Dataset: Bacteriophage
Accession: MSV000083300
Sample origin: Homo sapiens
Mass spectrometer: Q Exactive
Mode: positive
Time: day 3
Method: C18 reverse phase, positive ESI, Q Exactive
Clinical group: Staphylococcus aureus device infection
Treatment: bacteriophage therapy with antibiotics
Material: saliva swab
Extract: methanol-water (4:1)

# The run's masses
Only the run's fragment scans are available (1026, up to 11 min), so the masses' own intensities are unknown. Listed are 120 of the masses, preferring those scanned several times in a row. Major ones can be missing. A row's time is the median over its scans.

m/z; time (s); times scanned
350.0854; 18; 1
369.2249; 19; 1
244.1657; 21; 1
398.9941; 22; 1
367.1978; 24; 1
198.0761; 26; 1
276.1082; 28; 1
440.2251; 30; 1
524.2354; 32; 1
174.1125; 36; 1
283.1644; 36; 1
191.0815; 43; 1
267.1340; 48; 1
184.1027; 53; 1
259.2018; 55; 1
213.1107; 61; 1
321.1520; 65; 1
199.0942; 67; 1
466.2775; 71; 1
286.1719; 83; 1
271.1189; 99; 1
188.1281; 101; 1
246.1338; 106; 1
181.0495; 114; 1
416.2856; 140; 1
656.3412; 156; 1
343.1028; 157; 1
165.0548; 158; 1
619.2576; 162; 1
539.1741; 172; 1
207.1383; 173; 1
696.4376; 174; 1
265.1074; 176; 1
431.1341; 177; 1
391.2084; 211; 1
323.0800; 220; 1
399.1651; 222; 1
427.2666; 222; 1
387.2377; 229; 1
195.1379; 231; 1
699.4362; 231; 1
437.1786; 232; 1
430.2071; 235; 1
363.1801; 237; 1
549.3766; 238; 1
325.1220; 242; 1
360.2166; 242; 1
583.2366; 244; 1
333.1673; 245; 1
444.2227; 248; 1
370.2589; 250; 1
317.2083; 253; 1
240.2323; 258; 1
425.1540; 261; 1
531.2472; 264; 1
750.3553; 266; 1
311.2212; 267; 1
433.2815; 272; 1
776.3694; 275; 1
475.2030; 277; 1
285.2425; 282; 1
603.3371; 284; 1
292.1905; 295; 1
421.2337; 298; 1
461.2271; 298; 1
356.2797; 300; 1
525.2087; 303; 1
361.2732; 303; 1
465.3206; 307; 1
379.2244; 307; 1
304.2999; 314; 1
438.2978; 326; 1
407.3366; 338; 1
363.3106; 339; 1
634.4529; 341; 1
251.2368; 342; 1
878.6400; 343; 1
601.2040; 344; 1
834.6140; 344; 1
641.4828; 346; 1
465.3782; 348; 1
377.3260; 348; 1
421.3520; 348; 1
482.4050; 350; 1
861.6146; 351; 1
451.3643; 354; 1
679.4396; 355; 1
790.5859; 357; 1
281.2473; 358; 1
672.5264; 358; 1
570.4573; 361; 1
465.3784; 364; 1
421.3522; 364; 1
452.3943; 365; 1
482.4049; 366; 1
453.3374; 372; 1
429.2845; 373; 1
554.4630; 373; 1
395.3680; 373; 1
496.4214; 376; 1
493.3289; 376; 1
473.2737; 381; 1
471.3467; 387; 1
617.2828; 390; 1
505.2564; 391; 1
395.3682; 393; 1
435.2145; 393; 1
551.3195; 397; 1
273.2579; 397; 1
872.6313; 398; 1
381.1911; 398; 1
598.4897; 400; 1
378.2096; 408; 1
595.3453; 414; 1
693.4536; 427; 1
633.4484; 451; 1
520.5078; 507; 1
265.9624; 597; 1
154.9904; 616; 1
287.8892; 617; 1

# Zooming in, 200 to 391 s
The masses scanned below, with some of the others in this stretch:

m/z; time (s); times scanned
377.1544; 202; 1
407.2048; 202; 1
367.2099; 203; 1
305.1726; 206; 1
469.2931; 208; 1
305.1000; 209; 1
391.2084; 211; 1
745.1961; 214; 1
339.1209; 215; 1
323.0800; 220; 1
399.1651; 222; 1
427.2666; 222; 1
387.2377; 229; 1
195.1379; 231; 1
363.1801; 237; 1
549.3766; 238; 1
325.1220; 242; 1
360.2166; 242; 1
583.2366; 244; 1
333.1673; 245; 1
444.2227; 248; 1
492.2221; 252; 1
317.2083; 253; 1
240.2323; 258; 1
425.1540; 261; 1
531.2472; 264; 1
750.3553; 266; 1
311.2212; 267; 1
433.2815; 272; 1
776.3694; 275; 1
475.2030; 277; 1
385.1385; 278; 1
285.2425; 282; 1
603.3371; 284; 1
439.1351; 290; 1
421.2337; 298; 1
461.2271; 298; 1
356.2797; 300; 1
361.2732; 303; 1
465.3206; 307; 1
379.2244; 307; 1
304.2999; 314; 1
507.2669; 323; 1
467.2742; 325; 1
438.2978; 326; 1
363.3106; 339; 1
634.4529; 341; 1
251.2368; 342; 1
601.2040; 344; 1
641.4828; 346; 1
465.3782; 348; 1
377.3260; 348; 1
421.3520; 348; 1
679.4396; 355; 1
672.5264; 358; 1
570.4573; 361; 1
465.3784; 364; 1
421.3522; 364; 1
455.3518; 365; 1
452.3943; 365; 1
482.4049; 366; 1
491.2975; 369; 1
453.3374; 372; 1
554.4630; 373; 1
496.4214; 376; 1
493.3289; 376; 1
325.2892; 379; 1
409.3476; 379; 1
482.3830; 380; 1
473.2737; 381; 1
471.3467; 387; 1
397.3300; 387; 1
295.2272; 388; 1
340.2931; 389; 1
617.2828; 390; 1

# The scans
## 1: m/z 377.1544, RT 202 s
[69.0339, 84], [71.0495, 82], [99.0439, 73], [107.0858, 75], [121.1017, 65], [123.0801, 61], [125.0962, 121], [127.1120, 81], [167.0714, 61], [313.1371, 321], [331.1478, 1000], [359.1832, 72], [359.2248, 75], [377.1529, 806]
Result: Ranked ion formulas (unconfirmed): C19H25N2O4S+ 0.19. Low-mass fragments fit 127.1120 C8H15O+, 125.0962 C8H13O+, 123.0801 C8H11O+, 121.1017 C9H13+, 107.0858 C8H11+, 99.0439 C5H7O2+, 71.0495 C4H7O+, 69.0339 C4H5O+.

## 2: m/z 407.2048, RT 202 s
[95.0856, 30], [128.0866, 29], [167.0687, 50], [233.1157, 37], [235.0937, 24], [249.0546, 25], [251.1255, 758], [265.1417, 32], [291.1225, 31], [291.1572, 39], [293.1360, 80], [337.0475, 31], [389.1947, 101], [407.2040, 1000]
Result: Best ion formula, uncertain: C20H32NaO7+. (p = 0.71).
Peak formulas, by exact mass:
- m/z 167.0687 C7H12NaO3+
- m/z 233.1157 C12H18NaO3+
- m/z 251.1255 C12H20NaO4+
- m/z 265.1417 C13H22NaO4+
- m/z 291.1572 C15H24NaO4+
- m/z 293.1360 C14H22NaO5+
- m/z 389.1947 C20H30NaO6+ loss of H2O
- m/z 407.2040 C20H32NaO7+ precursor

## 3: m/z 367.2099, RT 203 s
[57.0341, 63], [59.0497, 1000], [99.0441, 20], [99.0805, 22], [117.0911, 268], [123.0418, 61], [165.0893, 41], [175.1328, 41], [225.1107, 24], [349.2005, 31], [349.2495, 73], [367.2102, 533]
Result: Ranked ion formulas (unconfirmed): C18H32NaO6+ 0.09. Low-mass fragments fit 117.0911 C6H13O2+, 59.0497 C3H7O+, 57.0341 C3H5O+.

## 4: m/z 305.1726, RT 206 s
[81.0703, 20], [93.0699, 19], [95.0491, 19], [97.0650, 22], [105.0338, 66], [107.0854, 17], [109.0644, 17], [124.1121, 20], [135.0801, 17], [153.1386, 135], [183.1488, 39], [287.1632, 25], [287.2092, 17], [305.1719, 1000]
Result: Best ion formula, uncertain: C16H26NaO4+. Another ion of the same compound would help confirm this.

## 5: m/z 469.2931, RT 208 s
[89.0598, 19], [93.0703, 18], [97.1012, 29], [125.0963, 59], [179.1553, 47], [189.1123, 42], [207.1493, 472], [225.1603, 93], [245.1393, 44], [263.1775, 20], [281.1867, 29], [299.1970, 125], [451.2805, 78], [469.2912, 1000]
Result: Low-mass fragments fit 125.0963 C8H13O+, 97.1012 C7H13+.

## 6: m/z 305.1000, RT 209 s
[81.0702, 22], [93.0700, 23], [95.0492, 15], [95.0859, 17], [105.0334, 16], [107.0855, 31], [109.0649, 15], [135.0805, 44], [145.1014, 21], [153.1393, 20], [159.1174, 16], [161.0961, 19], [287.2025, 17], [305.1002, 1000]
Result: Best ion formula, uncertain: C14H18NaO6+. (p = 0.55).
Peak formulas, by exact mass:
- m/z 81.0702 C6H9+
- m/z 93.0700 C7H9+
- m/z 95.0492 C6H7O+
- m/z 95.0859 C7H11+
- m/z 105.0334 C7H5O+
- m/z 107.0855 C8H11+
- m/z 109.0649 C7H9O+
- m/z 135.0805 C9H11O+
- m/z 145.1014 C11H13+
- m/z 159.1174 C12H15+
- m/z 161.0961 C11H13O+
- m/z 305.1002 C14H18NaO6+ precursor

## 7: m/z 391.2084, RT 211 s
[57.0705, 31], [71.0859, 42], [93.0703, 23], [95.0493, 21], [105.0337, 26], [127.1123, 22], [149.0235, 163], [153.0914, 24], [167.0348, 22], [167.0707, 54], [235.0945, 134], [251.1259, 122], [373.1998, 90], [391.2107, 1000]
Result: C20H32NaO6+; most likely C20H32O6 as [M+Na]+. No structure assigned. (p = 0.76).
Peak formulas, by exact mass:
- m/z 57.0705 C4H9+
- m/z 71.0859 C5H11+
- m/z 93.0703 C7H9+
- m/z 95.0493 C6H7O+
- m/z 105.0337 C7H5O+
- m/z 127.1123 C8H15O+
- m/z 149.0235 C8H5O3+
- m/z 153.0914 C9H13O2+
- m/z 167.0348 C8H7O4+
- m/z 167.0707 C9H11O3+
- m/z 235.0945 C11H16NaO4+
- m/z 251.1259 C12H20NaO4+
- m/z 373.1998 C20H30NaO5+ loss of H2O
- m/z 391.2107 C20H32NaO6+ precursor

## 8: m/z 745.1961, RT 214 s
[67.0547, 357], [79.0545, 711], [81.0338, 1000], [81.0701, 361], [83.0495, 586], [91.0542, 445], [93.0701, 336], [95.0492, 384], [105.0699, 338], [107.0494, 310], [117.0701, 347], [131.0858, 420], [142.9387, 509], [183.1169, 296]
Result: Low-mass fragments fit 131.0858 C10H11+, 117.0701 C9H9+, 107.0494 C7H7O+, 105.0699 C8H9+, 95.0492 C6H7O+, 93.0701 C7H9+, 91.0542 C7H7+, 83.0495 C5H7O+, 81.0701 C6H9+, 81.0338 C5H5O+, 79.0545 C6H7+, 67.0547 C5H7+.

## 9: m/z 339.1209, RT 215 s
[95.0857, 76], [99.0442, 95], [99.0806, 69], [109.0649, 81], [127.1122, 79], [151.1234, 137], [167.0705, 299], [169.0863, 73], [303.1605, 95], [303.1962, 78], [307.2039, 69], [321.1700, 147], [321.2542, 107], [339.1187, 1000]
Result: Low-mass fragments fit 169.0863 C9H13O3+, 151.1234 C9H15N2+, 127.1122 C8H15O+, 109.0649 C7H9O+, 99.0806 C6H11O+, 99.0442 C5H7O2+, 95.0857 C7H11+.

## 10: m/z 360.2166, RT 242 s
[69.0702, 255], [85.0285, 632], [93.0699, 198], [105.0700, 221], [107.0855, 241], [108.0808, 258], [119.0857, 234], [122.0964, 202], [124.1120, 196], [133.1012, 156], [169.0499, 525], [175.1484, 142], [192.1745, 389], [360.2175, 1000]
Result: Best ion formula, uncertain: C21H30NO4+. (p = 0.89).
Peak formulas, by exact mass:
- m/z 69.0702 C5H9+
- m/z 85.0285 C4H5O2+
- m/z 93.0699 C7H9+
- m/z 105.0700 C8H9+
- m/z 107.0855 C8H11+
- m/z 108.0808 C7H10N+
- m/z 119.0857 C9H11+
- m/z 122.0964 C8H12N+
- m/z 124.1120 C8H14N+
- m/z 133.1012 C10H13+
- m/z 169.0499 C8H9O4+
- m/z 175.1484 C13H19+
- m/z 192.1745 C13H22N+
- m/z 360.2175 C21H30NO4+ precursor

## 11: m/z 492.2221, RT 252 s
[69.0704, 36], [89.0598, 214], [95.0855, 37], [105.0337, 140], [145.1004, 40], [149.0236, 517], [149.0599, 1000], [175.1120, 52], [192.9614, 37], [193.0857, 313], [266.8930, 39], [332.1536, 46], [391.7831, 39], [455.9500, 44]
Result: C25H34NO9+; most likely C25H30O9 as [M+NH4]+. No structure assigned. (p = 0.77).
Peak formulas, by exact mass:
- m/z 89.0598 C4H9O2+
- m/z 105.0337 C7H5O+
- m/z 149.0236 C8H5O3+
- m/z 149.0599 C9H9O2+
- m/z 175.1120 C12H15O+
- m/z 193.0857 C11H13O3+

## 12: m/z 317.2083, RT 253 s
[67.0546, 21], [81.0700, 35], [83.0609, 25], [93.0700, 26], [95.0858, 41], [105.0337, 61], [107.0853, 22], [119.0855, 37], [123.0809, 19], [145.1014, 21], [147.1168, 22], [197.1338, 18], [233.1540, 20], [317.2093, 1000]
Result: C18H30NaO3+; most likely C18H30O3 as [M+Na]+. No structure assigned. Another ion of the same compound would help confirm this. (p = 0.76).
Peak formulas, by exact mass:
- m/z 67.0546 C5H7+
- m/z 81.0700 C6H9+
- m/z 93.0700 C7H9+
- m/z 95.0858 C7H11+
- m/z 105.0337 C7H5O+
- m/z 107.0853 C8H11+
- m/z 119.0855 C9H11+
- m/z 123.0809 C8H11O+
- m/z 145.1014 C11H13+
- m/z 147.1168 C11H15+
- m/z 233.1540 C15H21O2+
- m/z 317.2093 C18H30NaO3+ precursor

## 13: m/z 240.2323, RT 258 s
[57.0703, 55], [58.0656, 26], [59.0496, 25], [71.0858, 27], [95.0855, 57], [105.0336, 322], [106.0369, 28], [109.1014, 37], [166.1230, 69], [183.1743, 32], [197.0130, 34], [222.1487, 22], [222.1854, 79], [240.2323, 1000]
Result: Best ion formula, uncertain: C15H30NO+.

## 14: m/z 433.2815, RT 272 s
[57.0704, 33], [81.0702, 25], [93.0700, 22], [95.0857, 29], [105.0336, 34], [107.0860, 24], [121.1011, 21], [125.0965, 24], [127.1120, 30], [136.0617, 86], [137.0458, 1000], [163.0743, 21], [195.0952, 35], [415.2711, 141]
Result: Best ion formula, uncertain: C23H37N4O4+. (p = 0.61).
Peak formulas, by exact mass:
- m/z 137.0458 C5H5N4O+
- m/z 415.2711 C23H35N4O3+ loss of H2O

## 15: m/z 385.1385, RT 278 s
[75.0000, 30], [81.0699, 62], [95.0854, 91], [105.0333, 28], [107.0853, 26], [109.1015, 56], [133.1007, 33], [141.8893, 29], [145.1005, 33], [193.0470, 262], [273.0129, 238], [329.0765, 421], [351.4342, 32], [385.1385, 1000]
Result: C16H27NaO7P+; most likely C16H27O7P as [M+Na]+. No structure assigned. (p = 0.90).
Peak formulas, by exact mass:
- m/z 81.0699 C6H9+
- m/z 95.0854 C7H11+
- m/z 105.0333 C7H5O+
- m/z 107.0853 C8H11+
- m/z 109.1015 C8H13+
- m/z 133.1007 C10H13+
- m/z 145.1005 C11H13+
- m/z 193.0470 C8H10NaO4+
- m/z 273.0129 C8H11NaO7P+
- m/z 329.0765 C12H19NaO7P+ loss of C4H8
- m/z 385.1385 C16H27NaO7P+ precursor
Chance of each structure for C16H27O7P [M+Na]+:
- CCCCOP(=O)(OCCCC)Oc1cc(OC)c(O)c(OC)c1 (in silico) 0.12
- CCCCOP(=O)(OCCCC)Oc1cc(O)c(OC)c(OC)c1 (in silico) 0.04
- other 0.84

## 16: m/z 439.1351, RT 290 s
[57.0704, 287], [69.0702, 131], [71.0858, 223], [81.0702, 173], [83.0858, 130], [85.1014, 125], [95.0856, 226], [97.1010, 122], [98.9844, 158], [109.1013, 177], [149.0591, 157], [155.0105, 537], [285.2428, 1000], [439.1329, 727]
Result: Low-mass fragments fit 109.1013 C8H13+, 97.1010 C7H13+, 95.0856 C7H11+, 85.1014 C6H13+, 83.0858 C6H11+, 81.0702 C6H9+, 71.0858 C5H11+, 69.0702 C5H9+, 57.0704 C4H9+.

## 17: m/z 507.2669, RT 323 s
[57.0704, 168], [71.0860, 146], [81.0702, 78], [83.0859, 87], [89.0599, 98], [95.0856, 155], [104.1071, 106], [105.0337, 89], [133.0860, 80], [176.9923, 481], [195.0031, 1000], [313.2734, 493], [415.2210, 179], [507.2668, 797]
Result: Probably LPG 16:0, C22H45O9P, as [M+Na]+. (p = 0.88).
Peak formulas, by exact mass:
- m/z 57.0704 C4H9+
- m/z 71.0860 C5H11+
- m/z 81.0702 C6H9+
- m/z 83.0859 C6H11+
- m/z 89.0599 C4H9O2+
- m/z 95.0856 C7H11+
- m/z 105.0337 C7H5O+
- m/z 133.0860 C6H13O3+
- m/z 176.9923 C3H7NaO5P+
- m/z 195.0031 C3H9NaO6P+
- m/z 313.2734 C19H37O3+
- m/z 415.2210 C19H37NaO6P+ loss of C3H8O3
- m/z 507.2668 C22H45NaO9P+ precursor

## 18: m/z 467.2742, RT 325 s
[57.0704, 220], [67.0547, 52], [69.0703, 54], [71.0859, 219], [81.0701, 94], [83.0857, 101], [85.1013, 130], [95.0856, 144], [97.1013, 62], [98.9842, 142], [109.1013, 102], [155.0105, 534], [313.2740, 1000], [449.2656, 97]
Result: Low-mass fragments fit 109.1013 C8H13+, 97.1013 C7H13+, 95.0856 C7H11+, 85.1013 C6H13+, 83.0857 C6H11+, 81.0701 C6H9+, 71.0859 C5H11+, 69.0703 C5H9+, 67.0547 C5H7+, 57.0704 C4H9+.

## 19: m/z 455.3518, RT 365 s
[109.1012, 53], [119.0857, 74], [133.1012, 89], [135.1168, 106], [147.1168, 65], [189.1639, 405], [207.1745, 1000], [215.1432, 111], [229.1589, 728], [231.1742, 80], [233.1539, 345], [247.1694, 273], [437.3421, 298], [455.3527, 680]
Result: The ion is C30H47O3+. (p = 1.00). Class: Prenol lipids.
Peak formulas, by exact mass:
- m/z 109.1012 C8H13+
- m/z 119.0857 C9H11+
- m/z 133.1012 C10H13+
- m/z 135.1168 C10H15+
- m/z 147.1168 C11H15+
- m/z 189.1639 C14H21+
- m/z 207.1745 C14H23O+
- m/z 215.1432 C15H19O+
- m/z 229.1589 C16H21O+
- m/z 231.1742 C16H23O+
- m/z 233.1539 C15H21O2+
- m/z 247.1694 C16H23O2+
- m/z 437.3421 C30H45O2+ loss of H2O
- m/z 455.3527 C30H47O3+ precursor

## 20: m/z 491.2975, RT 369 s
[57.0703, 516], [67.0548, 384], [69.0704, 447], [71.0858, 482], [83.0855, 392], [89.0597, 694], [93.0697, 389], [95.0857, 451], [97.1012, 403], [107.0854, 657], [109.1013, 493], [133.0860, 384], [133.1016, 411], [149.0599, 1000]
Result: Ranked ion formulas (unconfirmed): C26H44NaO7+ 0.20. Low-mass fragments fit 133.1016 C10H13+, 133.0860 C6H13O3+, 109.1013 C8H13+, 107.0854 C8H11+, 97.1012 C7H13+, 95.0857 C7H11+, 93.0697 C7H9+, 89.0597 C4H9O2+, 83.0855 C6H11+, 71.0858 C5H11+, 69.0704 C5H9+, 67.0548 C5H7+, 57.0703 C4H9+.

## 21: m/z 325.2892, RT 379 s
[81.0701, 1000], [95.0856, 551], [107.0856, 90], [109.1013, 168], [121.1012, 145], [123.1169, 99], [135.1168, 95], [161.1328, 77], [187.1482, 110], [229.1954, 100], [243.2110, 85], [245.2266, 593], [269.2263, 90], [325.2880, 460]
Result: Precursor ion composition C24H37+; no structure assigned.
Peak formulas, by exact mass:
- m/z 81.0701 C6H9+
- m/z 95.0856 C7H11+
- m/z 107.0856 C8H11+
- m/z 109.1013 C8H13+
- m/z 121.1012 C9H13+
- m/z 123.1169 C9H15+
- m/z 135.1168 C10H15+
- m/z 161.1328 C12H17+
- m/z 187.1482 C14H19+
- m/z 229.1954 C17H25+ loss of C7H12
- m/z 243.2110 C18H27+ loss of C6H10
- m/z 245.2266 C18H29+ loss of C6H8
- m/z 269.2263 C20H29+ loss of C4H8
- m/z 325.2880 C24H37+ precursor

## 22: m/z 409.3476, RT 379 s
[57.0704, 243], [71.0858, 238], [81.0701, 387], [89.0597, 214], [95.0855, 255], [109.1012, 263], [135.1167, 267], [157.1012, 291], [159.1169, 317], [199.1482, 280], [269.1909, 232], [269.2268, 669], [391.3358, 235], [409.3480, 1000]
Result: Best ion formula, uncertain: C29H45O+. Another ion of the same compound would help confirm this. (p = 0.74).
Peak formulas, by exact mass:
- m/z 57.0704 C4H9+
- m/z 71.0858 C5H11+
- m/z 81.0701 C6H9+
- m/z 95.0855 C7H11+
- m/z 109.1012 C8H13+
- m/z 135.1167 C10H15+
- m/z 157.1012 C12H13+
- m/z 159.1169 C12H15+
- m/z 199.1482 C15H19+
- m/z 269.1909 C19H25O+
- m/z 269.2268 C20H29+
- m/z 391.3358 C29H43+ loss of H2O
- m/z 409.3480 C29H45O+ precursor

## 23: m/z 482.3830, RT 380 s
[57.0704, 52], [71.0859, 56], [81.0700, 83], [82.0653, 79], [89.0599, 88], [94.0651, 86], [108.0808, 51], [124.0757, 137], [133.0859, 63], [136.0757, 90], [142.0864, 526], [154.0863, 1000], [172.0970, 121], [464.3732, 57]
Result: Ion C28H52NO5+; neutral C28H51NO5, RDBE 4; structure open.
Peak formulas, by exact mass:
- m/z 57.0704 C4H9+
- m/z 71.0859 C5H11+
- m/z 81.0700 C6H9+
- m/z 82.0653 C5H8N+
- m/z 94.0651 C6H8N+
- m/z 108.0808 C7H10N+
- m/z 124.0757 C7H10NO+
- m/z 136.0757 C8H10NO+
- m/z 142.0864 C7H12NO2+
- m/z 154.0863 C8H12NO2+
- m/z 172.0970 C8H14NO3+
- m/z 464.3732 C28H50NO4+ loss of H2O

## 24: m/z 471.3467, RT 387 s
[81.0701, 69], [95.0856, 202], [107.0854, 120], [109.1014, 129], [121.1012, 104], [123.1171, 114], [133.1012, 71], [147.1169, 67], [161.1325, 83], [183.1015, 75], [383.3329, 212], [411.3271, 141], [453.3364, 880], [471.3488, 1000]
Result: The ion is C30H47O4+. (p = 0.99).
Peak formulas, by exact mass:
- m/z 81.0701 C6H9+
- m/z 95.0856 C7H11+
- m/z 107.0854 C8H11+
- m/z 109.1014 C8H13+
- m/z 121.1012 C9H13+
- m/z 123.1171 C9H15+
- m/z 133.1012 C10H13+
- m/z 147.1169 C11H15+
- m/z 161.1325 C12H17+
- m/z 183.1015 C10H15O3+
- m/z 411.3271 C28H43O2+ loss of C2H4O2
- m/z 453.3364 C30H45O3+ loss of H2O
- m/z 471.3488 C30H47O4+ precursor

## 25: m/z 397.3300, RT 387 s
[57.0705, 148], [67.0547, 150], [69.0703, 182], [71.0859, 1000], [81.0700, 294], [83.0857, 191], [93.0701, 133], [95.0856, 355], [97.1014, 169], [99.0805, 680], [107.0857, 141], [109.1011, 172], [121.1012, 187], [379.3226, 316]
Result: Formula C24H44O4 ([M+H]+), rings plus double bonds: 3. No structure assigned.
Peak formulas, by exact mass:
- m/z 57.0705 C4H9+
- m/z 67.0547 C5H7+
- m/z 69.0703 C5H9+
- m/z 71.0859 C5H11+
- m/z 81.0700 C6H9+
- m/z 83.0857 C6H11+
- m/z 93.0701 C7H9+
- m/z 95.0856 C7H11+
- m/z 97.1014 C7H13+
- m/z 99.0805 C6H11O+
- m/z 107.0857 C8H11+
- m/z 109.1011 C8H13+
- m/z 121.1012 C9H13+

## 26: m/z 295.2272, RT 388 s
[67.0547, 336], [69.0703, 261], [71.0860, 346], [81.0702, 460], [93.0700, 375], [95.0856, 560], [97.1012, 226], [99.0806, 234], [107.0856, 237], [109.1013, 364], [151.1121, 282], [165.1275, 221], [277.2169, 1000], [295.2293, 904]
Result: FA 18:3;O, C18H30O3, [M+H]+ (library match).
Peak formulas, by exact mass:
- m/z 67.0547 C5H7+
- m/z 69.0703 C5H9+
- m/z 71.0860 C5H11+
- m/z 81.0702 C6H9+
- m/z 93.0700 C7H9+
- m/z 95.0856 C7H11+
- m/z 97.1012 C7H13+
- m/z 99.0806 C6H11O+
- m/z 107.0856 C8H11+
- m/z 109.1013 C8H13+
- m/z 151.1121 C10H15O+
- m/z 165.1275 C11H17O+
- m/z 277.2169 C18H29O2+ loss of H2O
- m/z 295.2293 C18H31O3+ precursor

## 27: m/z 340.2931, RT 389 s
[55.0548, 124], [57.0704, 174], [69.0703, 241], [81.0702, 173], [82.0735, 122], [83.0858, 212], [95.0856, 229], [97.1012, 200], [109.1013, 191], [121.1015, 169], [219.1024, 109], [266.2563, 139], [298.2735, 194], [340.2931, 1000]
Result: A weak lead: MG 18:1, C21H40O4, [M+H-H2O]+. The selected precursor is its M+1 isotope peak. (p = 0.68)

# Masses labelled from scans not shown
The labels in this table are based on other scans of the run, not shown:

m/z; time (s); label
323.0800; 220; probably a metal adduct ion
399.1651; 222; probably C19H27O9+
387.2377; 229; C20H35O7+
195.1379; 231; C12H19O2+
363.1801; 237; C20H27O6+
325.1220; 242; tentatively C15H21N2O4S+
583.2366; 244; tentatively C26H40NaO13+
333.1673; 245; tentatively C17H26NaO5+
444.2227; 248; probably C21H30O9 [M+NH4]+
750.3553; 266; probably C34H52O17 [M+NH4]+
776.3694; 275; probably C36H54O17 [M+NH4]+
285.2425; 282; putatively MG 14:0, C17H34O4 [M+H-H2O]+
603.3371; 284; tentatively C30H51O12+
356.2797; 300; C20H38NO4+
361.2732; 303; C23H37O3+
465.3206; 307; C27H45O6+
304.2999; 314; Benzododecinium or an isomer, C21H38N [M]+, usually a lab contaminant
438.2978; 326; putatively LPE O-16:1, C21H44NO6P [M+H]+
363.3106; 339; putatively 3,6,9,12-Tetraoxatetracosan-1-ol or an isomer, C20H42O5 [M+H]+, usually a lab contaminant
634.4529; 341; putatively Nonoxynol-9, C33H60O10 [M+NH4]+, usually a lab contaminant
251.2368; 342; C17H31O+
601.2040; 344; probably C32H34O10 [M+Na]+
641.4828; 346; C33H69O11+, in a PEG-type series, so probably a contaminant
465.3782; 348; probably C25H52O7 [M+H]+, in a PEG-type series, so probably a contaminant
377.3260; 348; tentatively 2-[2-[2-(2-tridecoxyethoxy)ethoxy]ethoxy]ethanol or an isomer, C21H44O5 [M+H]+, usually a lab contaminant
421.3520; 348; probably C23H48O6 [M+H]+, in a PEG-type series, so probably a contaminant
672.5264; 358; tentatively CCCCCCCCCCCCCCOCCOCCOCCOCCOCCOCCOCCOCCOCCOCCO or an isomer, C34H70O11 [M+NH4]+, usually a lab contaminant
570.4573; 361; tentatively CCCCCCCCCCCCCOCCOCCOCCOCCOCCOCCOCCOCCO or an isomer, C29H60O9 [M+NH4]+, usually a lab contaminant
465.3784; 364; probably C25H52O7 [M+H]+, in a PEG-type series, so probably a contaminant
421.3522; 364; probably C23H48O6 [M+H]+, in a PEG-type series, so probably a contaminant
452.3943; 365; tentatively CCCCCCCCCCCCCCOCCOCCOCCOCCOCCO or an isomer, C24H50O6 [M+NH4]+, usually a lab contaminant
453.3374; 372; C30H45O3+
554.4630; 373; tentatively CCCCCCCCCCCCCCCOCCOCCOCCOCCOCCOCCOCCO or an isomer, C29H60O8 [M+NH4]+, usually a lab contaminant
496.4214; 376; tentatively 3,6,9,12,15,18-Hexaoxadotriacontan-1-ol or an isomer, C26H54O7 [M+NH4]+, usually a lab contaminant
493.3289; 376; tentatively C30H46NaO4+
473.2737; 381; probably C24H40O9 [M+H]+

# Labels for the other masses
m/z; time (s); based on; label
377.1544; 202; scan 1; no label
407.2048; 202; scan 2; tentatively C20H32NaO7+
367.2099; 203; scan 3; no label
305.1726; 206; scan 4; tentatively C16H26NaO4+
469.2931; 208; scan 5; no label
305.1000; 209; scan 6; tentatively C14H18NaO6+
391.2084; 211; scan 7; probably C20H32O6 [M+Na]+
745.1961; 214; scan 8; no label
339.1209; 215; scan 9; no label
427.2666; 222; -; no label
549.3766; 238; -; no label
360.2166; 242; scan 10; tentatively C21H30NO4+
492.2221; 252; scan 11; probably C25H30O9 [M+NH4]+
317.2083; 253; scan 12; probably C18H30O3 [M+Na]+
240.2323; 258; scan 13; tentatively C15H30NO+
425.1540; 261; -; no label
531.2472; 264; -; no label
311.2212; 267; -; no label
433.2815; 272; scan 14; tentatively C23H37N4O4+
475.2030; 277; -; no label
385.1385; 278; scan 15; probably C16H27O7P [M+Na]+
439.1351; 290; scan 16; no label
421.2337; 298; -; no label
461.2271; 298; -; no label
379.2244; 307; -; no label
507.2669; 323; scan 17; likely LPG 16:0, C22H45O9P [M+Na]+
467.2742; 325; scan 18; no label
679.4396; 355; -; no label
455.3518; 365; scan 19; C30H47O3+
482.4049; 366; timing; probably [M+NH4]+ of the molecule that gives 465.3784 (C25H52O7), in a PEG-type series, so probably a contaminant
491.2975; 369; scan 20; no label
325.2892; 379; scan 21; C24H37+
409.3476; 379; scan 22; tentatively C29H45O+
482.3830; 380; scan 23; C28H52NO5+
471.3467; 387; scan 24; C30H47O4+
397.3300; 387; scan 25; probably C24H44O4 [M+H]+
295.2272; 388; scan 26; putatively FA 18:3;O, C18H30O3 [M+H]+
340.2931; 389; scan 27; perhaps an isotope peak of C21H39O3+
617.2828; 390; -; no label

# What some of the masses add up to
- At 364 s, 2 masses probably come from one molecule, C25H52O7, in a PEG-type series, so probably a contaminant: 465.3784 [M+H]+ and 482.4049 [M+NH4]+.